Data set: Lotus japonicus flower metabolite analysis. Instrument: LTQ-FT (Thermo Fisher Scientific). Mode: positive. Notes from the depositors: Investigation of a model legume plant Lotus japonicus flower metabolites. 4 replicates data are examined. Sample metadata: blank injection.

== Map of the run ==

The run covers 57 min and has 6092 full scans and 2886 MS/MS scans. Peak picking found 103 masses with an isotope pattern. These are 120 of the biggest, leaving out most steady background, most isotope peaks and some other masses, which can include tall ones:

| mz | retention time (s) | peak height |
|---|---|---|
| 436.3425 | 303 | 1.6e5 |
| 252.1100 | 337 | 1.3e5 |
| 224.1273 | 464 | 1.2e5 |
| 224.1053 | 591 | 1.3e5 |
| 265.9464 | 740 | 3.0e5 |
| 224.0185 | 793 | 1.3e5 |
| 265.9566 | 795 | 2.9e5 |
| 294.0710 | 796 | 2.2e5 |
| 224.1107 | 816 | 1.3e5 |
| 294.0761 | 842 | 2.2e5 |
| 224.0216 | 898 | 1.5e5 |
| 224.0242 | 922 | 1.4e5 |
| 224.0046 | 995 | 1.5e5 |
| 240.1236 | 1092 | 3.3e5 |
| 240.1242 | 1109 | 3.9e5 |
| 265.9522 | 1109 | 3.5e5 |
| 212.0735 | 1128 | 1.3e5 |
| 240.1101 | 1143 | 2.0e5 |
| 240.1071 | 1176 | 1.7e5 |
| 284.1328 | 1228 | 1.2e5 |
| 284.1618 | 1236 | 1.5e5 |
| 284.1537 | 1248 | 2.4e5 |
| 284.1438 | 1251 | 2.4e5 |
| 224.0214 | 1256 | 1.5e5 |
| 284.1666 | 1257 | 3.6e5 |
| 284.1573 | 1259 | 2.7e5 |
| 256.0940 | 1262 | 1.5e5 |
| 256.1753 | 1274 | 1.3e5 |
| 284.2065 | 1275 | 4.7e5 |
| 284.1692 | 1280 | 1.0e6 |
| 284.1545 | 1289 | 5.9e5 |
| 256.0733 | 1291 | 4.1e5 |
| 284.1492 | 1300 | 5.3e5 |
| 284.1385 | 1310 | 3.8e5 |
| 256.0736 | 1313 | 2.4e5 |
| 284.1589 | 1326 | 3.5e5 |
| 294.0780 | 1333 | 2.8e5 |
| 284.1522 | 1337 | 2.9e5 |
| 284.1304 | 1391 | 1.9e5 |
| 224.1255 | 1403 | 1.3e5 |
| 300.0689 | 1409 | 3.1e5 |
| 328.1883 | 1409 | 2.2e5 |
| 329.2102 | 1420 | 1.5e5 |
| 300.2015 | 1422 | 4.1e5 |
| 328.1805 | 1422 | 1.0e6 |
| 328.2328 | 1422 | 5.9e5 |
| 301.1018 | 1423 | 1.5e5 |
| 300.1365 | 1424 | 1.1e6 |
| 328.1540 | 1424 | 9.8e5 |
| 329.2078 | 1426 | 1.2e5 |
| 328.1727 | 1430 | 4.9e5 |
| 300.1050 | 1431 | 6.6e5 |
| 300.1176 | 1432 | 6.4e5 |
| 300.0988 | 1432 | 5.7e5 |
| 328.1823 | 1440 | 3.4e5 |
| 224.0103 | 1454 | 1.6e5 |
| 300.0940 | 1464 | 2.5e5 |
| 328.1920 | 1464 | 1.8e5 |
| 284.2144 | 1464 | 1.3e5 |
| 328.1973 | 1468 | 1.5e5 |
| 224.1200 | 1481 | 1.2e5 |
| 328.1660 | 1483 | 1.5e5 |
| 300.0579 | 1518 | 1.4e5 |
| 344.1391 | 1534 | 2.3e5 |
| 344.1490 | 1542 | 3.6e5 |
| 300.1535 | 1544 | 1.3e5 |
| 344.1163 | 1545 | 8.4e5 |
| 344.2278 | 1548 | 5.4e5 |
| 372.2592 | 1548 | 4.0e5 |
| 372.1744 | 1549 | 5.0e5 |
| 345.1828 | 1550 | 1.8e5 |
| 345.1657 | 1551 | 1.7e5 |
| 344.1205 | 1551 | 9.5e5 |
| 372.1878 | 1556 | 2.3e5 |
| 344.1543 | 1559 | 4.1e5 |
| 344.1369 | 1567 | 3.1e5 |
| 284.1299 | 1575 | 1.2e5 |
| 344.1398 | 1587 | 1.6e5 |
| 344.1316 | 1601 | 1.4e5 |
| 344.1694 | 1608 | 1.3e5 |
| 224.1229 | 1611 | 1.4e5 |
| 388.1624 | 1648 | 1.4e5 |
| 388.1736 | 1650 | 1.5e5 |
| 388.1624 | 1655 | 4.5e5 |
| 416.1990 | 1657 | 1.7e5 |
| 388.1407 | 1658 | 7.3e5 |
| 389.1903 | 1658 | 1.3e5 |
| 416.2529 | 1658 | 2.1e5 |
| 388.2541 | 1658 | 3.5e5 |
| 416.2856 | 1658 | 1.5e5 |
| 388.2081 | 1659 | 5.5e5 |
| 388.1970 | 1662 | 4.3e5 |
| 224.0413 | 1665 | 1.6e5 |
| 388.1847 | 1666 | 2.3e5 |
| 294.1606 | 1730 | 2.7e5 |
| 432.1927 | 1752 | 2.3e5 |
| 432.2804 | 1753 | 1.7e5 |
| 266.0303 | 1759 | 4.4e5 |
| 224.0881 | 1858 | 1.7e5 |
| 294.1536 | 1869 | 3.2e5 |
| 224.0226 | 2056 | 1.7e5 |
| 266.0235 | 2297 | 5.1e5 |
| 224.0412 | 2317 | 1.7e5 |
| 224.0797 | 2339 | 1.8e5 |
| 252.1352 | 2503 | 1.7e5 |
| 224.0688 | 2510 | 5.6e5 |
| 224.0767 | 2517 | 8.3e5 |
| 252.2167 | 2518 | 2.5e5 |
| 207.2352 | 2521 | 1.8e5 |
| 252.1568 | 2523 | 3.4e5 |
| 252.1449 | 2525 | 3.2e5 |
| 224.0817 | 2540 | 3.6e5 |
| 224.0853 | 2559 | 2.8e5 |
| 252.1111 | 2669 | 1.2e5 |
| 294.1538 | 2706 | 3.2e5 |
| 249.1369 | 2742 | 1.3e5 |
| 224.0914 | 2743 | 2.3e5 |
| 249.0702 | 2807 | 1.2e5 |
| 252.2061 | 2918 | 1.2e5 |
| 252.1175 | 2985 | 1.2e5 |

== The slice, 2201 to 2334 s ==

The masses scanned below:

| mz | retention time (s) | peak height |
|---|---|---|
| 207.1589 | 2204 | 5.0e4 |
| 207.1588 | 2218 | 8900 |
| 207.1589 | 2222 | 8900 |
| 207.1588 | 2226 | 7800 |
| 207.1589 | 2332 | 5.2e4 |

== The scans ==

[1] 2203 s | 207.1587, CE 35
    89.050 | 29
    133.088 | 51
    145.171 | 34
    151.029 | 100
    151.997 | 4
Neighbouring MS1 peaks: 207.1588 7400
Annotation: Ion formula probably C10H23O4+. This scan alone may not settle the call. Some main peaks are unassigned, so the spectrum may be mixed.

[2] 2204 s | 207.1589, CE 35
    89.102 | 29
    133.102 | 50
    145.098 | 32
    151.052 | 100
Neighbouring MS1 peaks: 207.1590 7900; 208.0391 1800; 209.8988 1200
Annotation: Ion formula probably C10H23O4+. This scan alone may not settle the call. Some main peaks are unassigned, so the spectrum may be mixed.

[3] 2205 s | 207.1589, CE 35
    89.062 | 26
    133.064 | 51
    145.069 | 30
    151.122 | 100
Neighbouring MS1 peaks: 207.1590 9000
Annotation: Ion formula probably C10H23O4+. This scan alone may not settle the call. Some main peaks are unassigned, so the spectrum may be mixed.

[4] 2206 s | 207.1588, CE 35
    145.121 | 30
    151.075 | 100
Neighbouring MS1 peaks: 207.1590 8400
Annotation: Ion formula probably C10H23O4+. This scan alone may not settle the call. Some main peaks are unassigned, so the spectrum may be mixed.

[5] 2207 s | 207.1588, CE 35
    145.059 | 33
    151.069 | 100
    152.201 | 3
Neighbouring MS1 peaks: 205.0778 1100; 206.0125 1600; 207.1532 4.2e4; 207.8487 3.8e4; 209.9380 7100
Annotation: Ion formula probably C10H23O4+. This scan alone may not settle the call. Some main peaks are unassigned, so the spectrum may be mixed.

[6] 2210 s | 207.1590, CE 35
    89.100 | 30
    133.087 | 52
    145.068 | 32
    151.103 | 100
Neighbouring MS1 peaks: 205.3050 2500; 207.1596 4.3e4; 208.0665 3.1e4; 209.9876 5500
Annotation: Ion formula probably C10H23O4+. This scan alone may not settle the call. Some main peaks are unassigned, so the spectrum may be mixed.

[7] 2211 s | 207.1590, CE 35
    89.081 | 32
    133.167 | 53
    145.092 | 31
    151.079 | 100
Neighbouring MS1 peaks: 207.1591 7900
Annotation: Ion formula probably C10H23O4+. This scan alone may not settle the call. Some main peaks are unassigned, so the spectrum may be mixed.

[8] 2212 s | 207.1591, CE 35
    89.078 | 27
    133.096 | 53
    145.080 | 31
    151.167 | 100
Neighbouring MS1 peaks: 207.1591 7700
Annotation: Ion formula probably C10H23O4+. This scan alone may not settle the call. Some main peaks are unassigned, so the spectrum may be mixed.

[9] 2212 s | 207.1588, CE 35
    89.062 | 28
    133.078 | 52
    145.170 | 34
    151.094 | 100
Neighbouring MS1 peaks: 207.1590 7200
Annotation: Ion formula probably C10H23O4+. This scan alone may not settle the call. Some main peaks are unassigned, so the spectrum may be mixed.

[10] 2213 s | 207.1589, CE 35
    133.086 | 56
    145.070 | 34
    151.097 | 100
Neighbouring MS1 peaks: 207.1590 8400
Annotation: Likely formula C10H22O4 ([M+H]+, ion C10H23O4+). Confidence 0.75.
Ranked candidates for C10H22O4 [M+H]+:
- Triethylene glycol monobutyl ether, CCCCOCCOCCOCCO: 13%
- something else: 87%
Assigned peaks:
- 133.086: C6H13O3+ loss of C4H10O
- 151.097: C6H15O4+ loss of C4H8

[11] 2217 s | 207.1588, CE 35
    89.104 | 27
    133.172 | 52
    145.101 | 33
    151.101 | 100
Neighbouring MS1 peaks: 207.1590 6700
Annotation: Ion formula probably C10H23O4+. This scan alone may not settle the call. Some main peaks are unassigned, so the spectrum may be mixed.

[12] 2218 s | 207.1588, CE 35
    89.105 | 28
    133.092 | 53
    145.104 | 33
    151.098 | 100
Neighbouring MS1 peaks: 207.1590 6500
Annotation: Ion formula probably C10H23O4+. This scan alone may not settle the call. Some main peaks are unassigned, so the spectrum may be mixed.

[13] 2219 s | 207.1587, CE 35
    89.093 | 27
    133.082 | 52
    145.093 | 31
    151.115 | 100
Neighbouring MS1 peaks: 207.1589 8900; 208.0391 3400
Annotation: Ion formula probably C10H23O4+. This scan alone may not settle the call. Some main peaks are unassigned, so the spectrum may be mixed.

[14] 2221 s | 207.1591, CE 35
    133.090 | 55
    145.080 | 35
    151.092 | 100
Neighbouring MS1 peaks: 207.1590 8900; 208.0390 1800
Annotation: Ion formula probably C10H23O4+. This scan alone may not settle the call. Some main peaks are unassigned, so the spectrum may be mixed.

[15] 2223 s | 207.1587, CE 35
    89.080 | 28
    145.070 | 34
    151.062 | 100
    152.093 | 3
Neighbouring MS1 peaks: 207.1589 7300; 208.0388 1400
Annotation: Ion formula probably C10H23O4+. This scan alone may not settle the call. Some main peaks are unassigned, so the spectrum may be mixed.

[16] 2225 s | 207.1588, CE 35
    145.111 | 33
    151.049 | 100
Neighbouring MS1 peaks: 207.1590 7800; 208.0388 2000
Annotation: Ion formula probably C10H23O4+. This scan alone may not settle the call. Some main peaks are unassigned, so the spectrum may be mixed.

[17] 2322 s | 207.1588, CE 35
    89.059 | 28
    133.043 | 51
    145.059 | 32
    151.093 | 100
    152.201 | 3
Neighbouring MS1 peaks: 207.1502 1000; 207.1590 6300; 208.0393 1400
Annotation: Ion formula probably C10H23O4+. This scan alone may not settle the call. Some main peaks are unassigned, so the spectrum may be mixed.

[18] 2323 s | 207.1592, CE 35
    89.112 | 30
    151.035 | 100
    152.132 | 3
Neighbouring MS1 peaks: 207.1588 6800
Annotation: Ion formula probably C10H23O4+. This scan alone may not settle the call. Some main peaks are unassigned, so the spectrum may be mixed.

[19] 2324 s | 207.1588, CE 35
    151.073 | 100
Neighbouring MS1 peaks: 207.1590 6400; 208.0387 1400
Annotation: Ion formula probably C10H23O4+. This scan alone may not settle the call. Some main peaks are unassigned, so the spectrum may be mixed.

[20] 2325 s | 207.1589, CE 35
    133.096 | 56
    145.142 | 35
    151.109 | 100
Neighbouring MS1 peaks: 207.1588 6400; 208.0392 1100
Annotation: Ion formula probably C10H23O4+. This scan alone may not settle the call. Some main peaks are unassigned, so the spectrum may be mixed.

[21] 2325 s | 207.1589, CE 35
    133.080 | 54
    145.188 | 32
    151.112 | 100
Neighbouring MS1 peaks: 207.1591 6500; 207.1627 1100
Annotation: Ion formula probably C10H23O4+. This scan alone may not settle the call.

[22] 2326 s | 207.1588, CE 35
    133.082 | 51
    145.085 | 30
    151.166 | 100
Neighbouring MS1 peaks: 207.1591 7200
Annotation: Ion formula probably C10H23O4+. This scan alone may not settle the call. Some main peaks are unassigned, so the spectrum may be mixed.

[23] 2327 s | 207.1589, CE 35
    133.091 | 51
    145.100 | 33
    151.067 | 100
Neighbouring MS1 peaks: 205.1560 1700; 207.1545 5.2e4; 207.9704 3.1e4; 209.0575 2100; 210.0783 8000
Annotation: Ion formula probably C10H23O4+. This scan alone may not settle the call. Some main peaks are unassigned, so the spectrum may be mixed.

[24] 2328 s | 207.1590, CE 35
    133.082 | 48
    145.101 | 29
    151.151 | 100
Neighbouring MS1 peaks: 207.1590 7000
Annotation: Ion formula probably C10H23O4+. This scan alone may not settle the call. Some main peaks are unassigned, so the spectrum may be mixed.

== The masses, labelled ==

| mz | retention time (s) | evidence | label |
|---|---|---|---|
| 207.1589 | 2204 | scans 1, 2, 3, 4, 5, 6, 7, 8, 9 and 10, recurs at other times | probably C10H22O4 [M+H]+ (perhaps background, or a peak's tail) |
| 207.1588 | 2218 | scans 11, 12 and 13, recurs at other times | tentatively C10H23O4+ (the spectrum may be mixed) (perhaps background, or a peak's tail) |
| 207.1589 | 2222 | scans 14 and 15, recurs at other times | tentatively C10H23O4+ (the spectrum may be mixed) (perhaps background, or a peak's tail) |
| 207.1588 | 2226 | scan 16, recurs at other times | tentatively C10H23O4+ (the spectrum may be mixed) (perhaps background, or a peak's tail) |
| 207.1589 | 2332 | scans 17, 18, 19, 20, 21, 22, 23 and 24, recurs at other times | tentatively C10H23O4+ (the spectrum may be mixed) (perhaps background, or a peak's tail) |